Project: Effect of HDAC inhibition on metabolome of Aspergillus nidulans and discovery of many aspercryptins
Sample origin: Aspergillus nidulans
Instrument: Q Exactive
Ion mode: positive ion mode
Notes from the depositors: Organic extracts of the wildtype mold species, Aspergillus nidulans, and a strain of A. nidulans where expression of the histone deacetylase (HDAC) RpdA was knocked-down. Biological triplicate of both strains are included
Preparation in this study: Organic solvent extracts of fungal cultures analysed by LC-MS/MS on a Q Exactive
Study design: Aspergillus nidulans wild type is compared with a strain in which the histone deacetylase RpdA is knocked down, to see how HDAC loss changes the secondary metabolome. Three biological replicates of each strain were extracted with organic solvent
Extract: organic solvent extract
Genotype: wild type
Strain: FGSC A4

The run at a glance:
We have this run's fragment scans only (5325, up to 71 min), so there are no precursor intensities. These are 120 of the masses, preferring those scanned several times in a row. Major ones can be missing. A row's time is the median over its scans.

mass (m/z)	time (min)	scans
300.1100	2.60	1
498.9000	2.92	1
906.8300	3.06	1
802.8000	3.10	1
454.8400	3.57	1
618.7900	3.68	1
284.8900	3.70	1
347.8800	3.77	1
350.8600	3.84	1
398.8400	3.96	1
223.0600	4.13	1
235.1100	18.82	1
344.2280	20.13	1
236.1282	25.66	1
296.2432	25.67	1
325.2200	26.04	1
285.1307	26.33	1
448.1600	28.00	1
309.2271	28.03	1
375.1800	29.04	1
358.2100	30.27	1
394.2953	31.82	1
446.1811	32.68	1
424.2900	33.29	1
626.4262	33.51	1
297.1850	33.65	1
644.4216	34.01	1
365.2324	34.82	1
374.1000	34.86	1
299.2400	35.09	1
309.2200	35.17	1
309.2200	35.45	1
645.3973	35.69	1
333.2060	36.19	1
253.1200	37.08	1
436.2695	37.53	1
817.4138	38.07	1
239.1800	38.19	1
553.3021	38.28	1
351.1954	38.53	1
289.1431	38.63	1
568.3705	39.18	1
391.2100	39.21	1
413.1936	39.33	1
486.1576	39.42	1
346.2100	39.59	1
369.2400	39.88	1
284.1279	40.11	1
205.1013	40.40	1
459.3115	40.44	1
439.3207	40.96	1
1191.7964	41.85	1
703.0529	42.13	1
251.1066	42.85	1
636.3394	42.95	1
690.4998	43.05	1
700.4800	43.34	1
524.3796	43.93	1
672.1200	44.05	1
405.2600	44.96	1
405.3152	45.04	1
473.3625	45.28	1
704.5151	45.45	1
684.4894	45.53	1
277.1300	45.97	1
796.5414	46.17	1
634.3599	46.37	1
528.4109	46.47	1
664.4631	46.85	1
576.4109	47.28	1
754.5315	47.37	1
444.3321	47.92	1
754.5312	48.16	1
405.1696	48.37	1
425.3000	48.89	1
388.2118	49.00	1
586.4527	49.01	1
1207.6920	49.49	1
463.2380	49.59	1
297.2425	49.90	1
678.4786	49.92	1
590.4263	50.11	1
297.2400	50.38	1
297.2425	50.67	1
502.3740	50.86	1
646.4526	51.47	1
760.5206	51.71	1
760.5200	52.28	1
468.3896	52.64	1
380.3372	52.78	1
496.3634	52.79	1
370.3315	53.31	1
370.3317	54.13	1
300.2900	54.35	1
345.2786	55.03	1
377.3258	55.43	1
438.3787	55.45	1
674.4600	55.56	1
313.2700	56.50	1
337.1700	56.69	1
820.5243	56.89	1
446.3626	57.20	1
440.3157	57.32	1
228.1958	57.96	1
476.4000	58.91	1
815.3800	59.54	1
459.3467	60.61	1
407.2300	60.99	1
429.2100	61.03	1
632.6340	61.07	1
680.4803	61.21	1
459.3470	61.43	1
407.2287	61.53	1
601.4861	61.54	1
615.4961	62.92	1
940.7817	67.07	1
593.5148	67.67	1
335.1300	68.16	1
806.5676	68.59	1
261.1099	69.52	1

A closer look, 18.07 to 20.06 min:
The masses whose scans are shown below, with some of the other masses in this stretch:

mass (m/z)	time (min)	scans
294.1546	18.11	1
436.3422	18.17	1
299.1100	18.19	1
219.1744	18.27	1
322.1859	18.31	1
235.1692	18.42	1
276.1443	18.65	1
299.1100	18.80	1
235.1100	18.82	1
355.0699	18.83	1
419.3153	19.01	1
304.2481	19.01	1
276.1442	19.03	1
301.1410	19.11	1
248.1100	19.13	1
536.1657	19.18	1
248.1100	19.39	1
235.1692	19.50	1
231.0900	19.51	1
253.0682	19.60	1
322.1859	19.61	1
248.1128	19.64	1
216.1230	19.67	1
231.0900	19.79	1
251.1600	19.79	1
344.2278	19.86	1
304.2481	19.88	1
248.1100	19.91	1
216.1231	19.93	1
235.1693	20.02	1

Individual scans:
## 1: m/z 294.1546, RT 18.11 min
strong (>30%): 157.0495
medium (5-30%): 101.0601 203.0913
Likely Triethyl citrate, CCOC(=O)CC(O)(CC(=O)OCC)C(=O)OCC or a close isomer (C12H20O7, [M+NH4]+). Estimated probability 0.88. Likely class: Carboxylic acids and derivatives.
Possible structures for C12H20O7 [M+NH4]+ (probability): Triethyl citrate, CCOC(=O)CC(O)(CC(=O)OCC)C(=O)OCC (0.43); other (0.57)
Annotated peaks: 101.0601 = C5H9O2+; 157.0495 = C7H9O4+; 203.0913 = C9H15O5+ loss of C3H9NO2

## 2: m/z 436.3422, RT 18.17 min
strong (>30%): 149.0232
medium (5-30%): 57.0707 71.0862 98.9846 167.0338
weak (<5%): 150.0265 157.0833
Likely formula C26H42O4 ([M+NH4]+, ion C26H46NO4+). Estimated probability 0.92. Likely class: Benzene and substituted derivatives.
Possible structures for C26H42O4 [M+NH4]+ (probability): Dinonyl phthalate, CCCCCCCCCOC(=O)c1ccccc1C(=O)OCCCCCCCCC (0.11); Octyl decyl phthalate, CCCCCCCCCCOC(=O)c1ccccc1C(=O)OCCCCCCCC (0.05); 1-O-heptyl 2-O-undecyl benzene-1,2-dicarboxylate, CCCCCCCCCCCOC(=O)c1ccccc1C(=O)OCCCCCCC (0.04); bis(2-ethylheptyl) benzene-1,2-dicarboxylate, CCCCCC(CC)COC(=O)c1ccccc1C(=O)OCC(CC)CCCCC (0.03); other (0.77)
Annotated peaks: 57.0707 = C4H9+; 71.0862 = C5H11+; 149.0232 = C8H5O3+; 167.0338 = C8H7O4+

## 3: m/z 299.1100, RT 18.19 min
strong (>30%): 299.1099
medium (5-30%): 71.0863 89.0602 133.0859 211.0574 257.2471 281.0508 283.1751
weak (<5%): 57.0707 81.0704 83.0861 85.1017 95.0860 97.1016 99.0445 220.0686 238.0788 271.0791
Likely formula C12H20O7 ([M+Na]+, ion C12H20NaO7+). Estimated probability 0.78.
Annotated peaks: 57.0707 = C4H9+; 71.0863 = C5H11+; 81.0704 = C6H9+; 83.0861 = C6H11+; 85.1017 = C6H13+; 89.0602 = C4H9O2+; 95.0860 = C7H11+; 97.1016 = C7H13+; 99.0445 = C5H7O2+; 133.0859 = C6H13O3+; 211.0574 = C8H12NaO5+ loss of C4H8O2; 271.0791 = C10H16NaO7+ loss of C2H4; 299.1099 = C12H20NaO7+ (precursor)

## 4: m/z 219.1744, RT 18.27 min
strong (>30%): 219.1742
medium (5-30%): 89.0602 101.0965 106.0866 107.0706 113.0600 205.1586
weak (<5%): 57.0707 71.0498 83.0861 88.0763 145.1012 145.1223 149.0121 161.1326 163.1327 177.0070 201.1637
Tentative composition C15H23O+.

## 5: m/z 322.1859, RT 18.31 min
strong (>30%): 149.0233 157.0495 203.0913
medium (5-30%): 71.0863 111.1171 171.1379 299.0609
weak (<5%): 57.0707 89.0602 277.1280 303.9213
Likely formula C14H24O7 ([M+NH4]+, ion C14H28NO7+). Estimated probability 0.90. Likely class: Carboxylic acids and derivatives.
Possible structures for C14H24O7 [M+NH4]+ (probability): CCCCOC(=O)CC(O)(CC(=O)OCC)C(=O)OCC (0.14); triethyl 2-ethoxypropane-1,2,3-tricarboxylate, CCOC(=O)CC(CC(=O)OCC)(OCC)C(=O)OCC (0.07); diethyl 2-(diethoxymethyl)-3-formylbutanedioate, CCOC(=O)C(C=O)C(C(=O)OCC)C(OCC)OCC (0.05); other (0.74)
Annotated peaks: 57.0707 = C4H9+; 71.0863 = C5H11+; 89.0602 = C4H9O2+; 111.1171 = C8H15+; 149.0233 = C8H5O3+; 157.0495 = C7H9O4+; 171.1379 = C10H19O2+; 203.0913 = C9H15O5+; 277.1280 = C12H21O7+ loss of C2H7N

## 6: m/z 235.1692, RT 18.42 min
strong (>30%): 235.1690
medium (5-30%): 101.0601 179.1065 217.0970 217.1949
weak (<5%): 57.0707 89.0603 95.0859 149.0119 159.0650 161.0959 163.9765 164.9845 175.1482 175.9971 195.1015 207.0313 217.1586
Likely formula C15H22O2 ([M+H]+, ion C15H23O2+).

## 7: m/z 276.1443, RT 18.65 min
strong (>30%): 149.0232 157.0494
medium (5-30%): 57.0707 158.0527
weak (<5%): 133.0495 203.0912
Tentative composition C12H22NO6+. Estimated probability 0.80.
Annotated peaks: 57.0707 = C4H9+; 149.0232 = C8H5O3+; 157.0494 = C7H9O4+

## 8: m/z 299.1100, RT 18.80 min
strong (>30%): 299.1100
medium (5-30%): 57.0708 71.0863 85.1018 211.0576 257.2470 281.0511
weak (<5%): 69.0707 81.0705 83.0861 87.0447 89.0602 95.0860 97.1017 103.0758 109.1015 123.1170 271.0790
The ion is C12H20NaO7+. Estimated probability 0.90.
Annotated peaks: 57.0708 = C4H9+; 69.0707 = C5H9+; 71.0863 = C5H11+; 81.0705 = C6H9+; 83.0861 = C6H11+; 85.1018 = C6H13+; 87.0447 = C4H7O2+; 89.0602 = C4H9O2+; 95.0860 = C7H11+; 97.1017 = C7H13+; 103.0758 = C5H11O2+; 109.1015 = C8H13+; 123.1170 = C9H15+; 211.0576 = C8H12NaO5+ loss of C4H8O2; 271.0790 = C10H16NaO7+ loss of C2H4; 299.1100 = C12H20NaO7+ (precursor)

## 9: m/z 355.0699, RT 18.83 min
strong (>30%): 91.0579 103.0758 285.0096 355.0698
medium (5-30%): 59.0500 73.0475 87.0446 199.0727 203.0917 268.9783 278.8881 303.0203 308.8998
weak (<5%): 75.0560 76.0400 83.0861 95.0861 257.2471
Low-mass fragments fit 103.0758 C5H11O2+, 87.0446 C4H7O2+. No confident formula. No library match.

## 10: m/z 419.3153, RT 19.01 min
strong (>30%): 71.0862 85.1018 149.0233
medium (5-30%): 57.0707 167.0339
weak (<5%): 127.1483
Likely formula C26H42O4 ([M+H]+, ion C26H43O4+). Estimated probability 0.99. Likely class: Benzene and substituted derivatives.
Annotated peaks: 57.0707 = C4H9+; 71.0862 = C5H11+; 85.1018 = C6H13+; 127.1483 = C9H19+; 149.0233 = C8H5O3+; 167.0339 = C8H7O4+

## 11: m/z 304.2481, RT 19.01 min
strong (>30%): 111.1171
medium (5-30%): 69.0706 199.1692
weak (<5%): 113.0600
Likely 2,2,4-Trimethyl-1,3-pentadienol diisobutyrate, CC(C)C(=O)OCC(C)(C)C(OC(=O)C(C)C)C(C)C or a close isomer (C16H30O4, [M+NH4]+). Estimated probability 0.86. Likely class: Carboxylic acids and derivatives.
Possible structures for C16H30O4 [M+NH4]+ (probability): 2,2,4-Trimethyl-1,3-pentadienol diisobutyrate, CC(C)C(=O)OCC(C)(C)C(OC(=O)C(C)C)C(C)C (0.43); (3-butanoyloxy-2,2,4-trimethylpentyl) butanoate, CCCC(=O)OCC(C)(C)C(OC(=O)CCC)C(C)C (0.04); other (0.53)
Annotated peaks: 69.0706 = C5H9+; 111.1171 = C8H15+; 113.0600 = C6H9O2+; 199.1692 = C12H23O2+

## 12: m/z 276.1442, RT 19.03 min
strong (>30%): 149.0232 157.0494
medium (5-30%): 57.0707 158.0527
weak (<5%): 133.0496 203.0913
Tentative composition C12H22NO6+. Estimated probability 0.80.
Annotated peaks: 57.0707 = C4H9+; 149.0232 = C8H5O3+; 157.0494 = C7H9O4+

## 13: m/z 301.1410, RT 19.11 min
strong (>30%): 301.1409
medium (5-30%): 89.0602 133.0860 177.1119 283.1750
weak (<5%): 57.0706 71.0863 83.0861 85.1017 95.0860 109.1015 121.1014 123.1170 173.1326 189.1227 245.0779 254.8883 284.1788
Tentative composition C16H22NaO4+. Estimated probability 0.80.
Annotated peaks: 57.0706 = C4H9+; 71.0863 = C5H11+; 83.0861 = C6H11+; 85.1017 = C6H13+; 95.0860 = C7H11+; 109.1015 = C8H13+; 121.1014 = C9H13+; 123.1170 = C9H15+; 173.1326 = C13H17+; 301.1409 = C16H22NaO4+ (precursor)

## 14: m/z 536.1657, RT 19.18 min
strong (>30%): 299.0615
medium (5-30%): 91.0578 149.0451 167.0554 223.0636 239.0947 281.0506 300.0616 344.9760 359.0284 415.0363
Reads as siloxane background ion. Estimated probability 0.95.

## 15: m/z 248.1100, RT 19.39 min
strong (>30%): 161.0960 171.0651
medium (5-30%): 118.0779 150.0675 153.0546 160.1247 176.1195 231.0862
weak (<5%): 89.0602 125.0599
Tentative composition C10H18NO6+. Estimated probability 0.86.
Annotated peaks: 125.0599 = C7H9O2+; 153.0546 = C8H9O3+; 171.0651 = C8H11O4+ loss of C2H7NO2; 231.0862 = C10H15O6+ loss of NH3

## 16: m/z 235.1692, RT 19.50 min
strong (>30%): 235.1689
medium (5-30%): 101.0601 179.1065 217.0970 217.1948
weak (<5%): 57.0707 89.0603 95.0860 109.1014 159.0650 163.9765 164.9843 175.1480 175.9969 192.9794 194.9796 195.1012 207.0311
Likely formula C15H22O2 ([M+H]+, ion C15H23O2+).

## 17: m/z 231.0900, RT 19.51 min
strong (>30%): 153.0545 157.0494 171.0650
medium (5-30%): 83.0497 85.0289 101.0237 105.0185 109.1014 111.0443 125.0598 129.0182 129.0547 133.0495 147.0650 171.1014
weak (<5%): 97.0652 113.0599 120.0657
Low-mass fragments fit 125.0598 C7H9O2+, 111.0443 C6H7O2+, 109.1014 C8H13+, 85.0289 C4H5O2+, 83.0497 C5H7O+. No confident formula. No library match.

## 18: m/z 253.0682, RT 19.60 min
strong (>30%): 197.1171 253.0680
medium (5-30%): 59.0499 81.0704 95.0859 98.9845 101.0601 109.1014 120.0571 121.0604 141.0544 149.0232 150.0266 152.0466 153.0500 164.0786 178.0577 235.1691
The ion is C10H14NaO6+. This ion alone may not settle the call.

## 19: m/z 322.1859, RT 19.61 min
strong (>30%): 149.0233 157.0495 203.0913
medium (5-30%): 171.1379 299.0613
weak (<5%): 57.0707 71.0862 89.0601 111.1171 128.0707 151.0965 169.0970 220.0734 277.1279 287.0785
Likely formula C14H24O7 ([M+NH4]+, ion C14H28NO7+). Estimated probability 0.89.
Possible structures for C14H24O7 [M+NH4]+ (probability): CCCCOC(=O)CC(O)(CC(=O)OCC)C(=O)OCC (0.14); triethyl 2-ethoxypropane-1,2,3-tricarboxylate, CCOC(=O)CC(CC(=O)OCC)(OCC)C(=O)OCC (0.07); diethyl 2-(diethoxymethyl)-3-formylbutanedioate, CCOC(=O)C(C=O)C(C(=O)OCC)C(OCC)OCC (0.05); other (0.74)
Annotated peaks: 57.0707 = C4H9+; 111.1171 = C8H15+; 149.0233 = C8H5O3+; 151.0965 = C6H15O4+; 157.0495 = C7H9O4+; 171.1379 = C10H19O2+; 203.0913 = C9H15O5+

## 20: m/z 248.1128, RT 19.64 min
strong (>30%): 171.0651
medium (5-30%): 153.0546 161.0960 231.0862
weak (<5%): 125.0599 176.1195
Likely formula C10H14O6 ([M+NH4]+, ion C10H18NO6+). Estimated probability 0.99.
Possible structures for C10H14O6 [M+NH4]+ (probability): Protulactone A, CC(=O)OC(C)C1OC2CC(=O)OC2C1O (0.11); other (0.89)
Annotated peaks: 153.0546 = C8H9O3+; 171.0651 = C8H11O4+ loss of C2H7NO2; 231.0862 = C10H15O6+ loss of NH3

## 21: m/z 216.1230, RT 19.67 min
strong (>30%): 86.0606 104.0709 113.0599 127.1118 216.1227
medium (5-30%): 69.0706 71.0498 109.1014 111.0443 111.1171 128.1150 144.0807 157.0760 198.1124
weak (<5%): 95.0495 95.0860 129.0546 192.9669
The ion is C10H18NO4+. Estimated probability 1.00. Likely class: Carboxylic acids and derivatives.
Annotated peaks: 69.0706 = C5H9+; 71.0498 = C4H7O+; 86.0606 = C4H8NO+; 95.0495 = C6H7O+; 95.0860 = C7H11+; 104.0709 = C4H10NO2+; 109.1014 = C8H13+; 111.0443 = C6H7O2+; 111.1171 = C8H15+; 113.0599 = C6H9O2+; 127.1118 = C8H15O+ loss of C2H3NO3; 129.0546 = C6H9O3+ loss of C4H9NO; 144.0807 = C10H10N+; 198.1124 = C10H16NO3+ loss of H2O; 216.1227 = C10H18NO4+ (precursor)

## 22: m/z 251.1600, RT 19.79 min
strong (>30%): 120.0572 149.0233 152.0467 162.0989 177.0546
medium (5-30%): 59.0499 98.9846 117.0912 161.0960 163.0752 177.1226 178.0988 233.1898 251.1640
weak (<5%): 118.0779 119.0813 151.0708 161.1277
Tentative composition C10H23N2O5+. The call may need more than this one scan. Some main peaks are unassigned, so the spectrum may be mixed.

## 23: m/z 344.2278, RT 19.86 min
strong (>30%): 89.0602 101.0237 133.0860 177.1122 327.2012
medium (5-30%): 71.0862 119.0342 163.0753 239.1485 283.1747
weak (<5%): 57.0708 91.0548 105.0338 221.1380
heptaethylene glycol, OCCOCCOCCOCCOCCOCCOCCO; C14H30O8, [M+NH4]+. No standard was run. Estimated probability 0.93. Likely class: Organooxygen compounds.
Possible structures for C14H30O8 [M+NH4]+ (probability): heptaethylene glycol, OCCOCCOCCOCCOCCOCCOCCO (0.93); other (0.07)
Annotated peaks: 71.0862 = C5H11+; 89.0602 = C4H9O2+ (piece *CCOCCO); 101.0237 = C4H5O3+; 105.0338 = C7H5O+; 119.0342 = C4H7O4+; 133.0860 = C6H13O3+ (piece *CCOCCOCCO); 163.0753 = C10H11O2+; 177.1122 = C8H17O4+ (piece *CCOCCOCCOCCO); 327.2012 = C14H31O8+ loss of NH3

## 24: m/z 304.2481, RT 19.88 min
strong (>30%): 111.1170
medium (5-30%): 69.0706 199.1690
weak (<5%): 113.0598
Likely 2,2,4-Trimethyl-1,3-pentadienol diisobutyrate, CC(C)C(=O)OCC(C)(C)C(OC(=O)C(C)C)C(C)C or a close isomer (C16H30O4, [M+NH4]+). Estimated probability 0.87. Likely class: Carboxylic acids and derivatives.
Possible structures for C16H30O4 [M+NH4]+ (probability): 2,2,4-Trimethyl-1,3-pentadienol diisobutyrate, CC(C)C(=O)OCC(C)(C)C(OC(=O)C(C)C)C(C)C (0.44); (3-butanoyloxy-2,2,4-trimethylpentyl) butanoate, CCCC(=O)OCC(C)(C)C(OC(=O)CCC)C(C)C (0.04); other (0.52)
Annotated peaks: 69.0706 = C5H9+; 111.1170 = C8H15+; 199.1690 = C12H23O2+

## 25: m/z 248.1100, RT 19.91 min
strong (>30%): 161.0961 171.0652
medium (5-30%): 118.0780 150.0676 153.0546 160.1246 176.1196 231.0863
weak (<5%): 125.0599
Tentative composition C10H18NO6+. Estimated probability 0.86.
Annotated peaks: 153.0546 = C8H9O3+; 171.0652 = C8H11O4+ loss of C2H7NO2; 231.0863 = C10H15O6+ loss of NH3

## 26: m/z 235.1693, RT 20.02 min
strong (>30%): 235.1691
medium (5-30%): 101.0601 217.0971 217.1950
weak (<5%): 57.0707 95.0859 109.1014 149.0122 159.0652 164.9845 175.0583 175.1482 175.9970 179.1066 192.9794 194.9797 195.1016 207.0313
Likely formula C15H22O2 ([M+H]+, ion C15H23O2+).

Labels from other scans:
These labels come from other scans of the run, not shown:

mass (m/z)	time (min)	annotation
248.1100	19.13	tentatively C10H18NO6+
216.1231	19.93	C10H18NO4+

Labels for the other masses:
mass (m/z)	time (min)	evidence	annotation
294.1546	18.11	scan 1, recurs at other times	likely Triethyl citrate or an isomer, C12H20O7 [M+NH4]+, usually a lab contaminant (perhaps background, or a peak's tail)
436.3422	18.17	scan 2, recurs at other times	probably C26H42O4 [M+NH4]+ (perhaps background, or a peak's tail)
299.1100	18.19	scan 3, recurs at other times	probably C12H20O7 [M+Na]+ (perhaps background, or a peak's tail)
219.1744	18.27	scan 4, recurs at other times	tentatively C15H23O+ (perhaps background, or a peak's tail)
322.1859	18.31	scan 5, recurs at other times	probably C14H24O7 [M+NH4]+ (perhaps background, or a peak's tail)
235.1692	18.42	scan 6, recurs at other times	probably C15H22O2 [M+H]+ (perhaps background, or a peak's tail)
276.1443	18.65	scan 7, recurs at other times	tentatively C12H22NO6+ (perhaps background, or a peak's tail)
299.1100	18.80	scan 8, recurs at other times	C12H20NaO7+ (perhaps background, or a peak's tail)
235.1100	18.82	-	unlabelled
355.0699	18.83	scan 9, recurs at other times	unlabelled (perhaps background, or a peak's tail)
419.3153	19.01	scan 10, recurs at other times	probably C26H42O4 [M+H]+ (perhaps background, or a peak's tail)
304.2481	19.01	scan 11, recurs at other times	likely 2,2,4-Trimethyl-1,3-pentadienol diisobutyrate or an isomer, C16H30O4 [M+NH4]+, usually a lab contaminant (perhaps background, or a peak's tail)
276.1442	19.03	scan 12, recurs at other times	tentatively C12H22NO6+ (perhaps background, or a peak's tail)
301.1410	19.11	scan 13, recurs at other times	tentatively C16H22NaO4+ (perhaps background, or a peak's tail)
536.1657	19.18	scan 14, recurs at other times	probably a siloxane background ion (perhaps background, or a peak's tail)
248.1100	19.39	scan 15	tentatively C10H18NO6+
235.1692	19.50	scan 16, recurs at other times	probably C15H22O2 [M+H]+ (perhaps background, or a peak's tail)
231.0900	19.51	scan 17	unlabelled
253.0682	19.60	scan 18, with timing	probably [M+Na]+ of the molecule that gives 248.1128 (C10H14O6)
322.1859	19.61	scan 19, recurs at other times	probably C14H24O7 [M+NH4]+ (perhaps background, or a peak's tail)
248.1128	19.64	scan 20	probably C10H14O6 [M+NH4]+
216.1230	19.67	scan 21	C10H18NO4+
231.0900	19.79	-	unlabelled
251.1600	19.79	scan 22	tentatively C10H23N2O5+ (the spectrum may be mixed)
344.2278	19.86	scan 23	heptaethylene glycol, C14H30O8 [M+NH4]+, usually a lab contaminant
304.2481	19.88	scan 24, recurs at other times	likely 2,2,4-Trimethyl-1,3-pentadienol diisobutyrate or an isomer, C16H30O4 [M+NH4]+, usually a lab contaminant (perhaps background, or a peak's tail)
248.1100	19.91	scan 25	tentatively C10H18NO6+
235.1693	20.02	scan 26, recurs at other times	probably C15H22O2 [M+H]+ (perhaps background, or a peak's tail)

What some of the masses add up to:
- At 19.64 min, 2 masses probably come from one molecule, C10H14O6: 248.1128 [M+NH4]+ and 253.0682 [M+Na]+.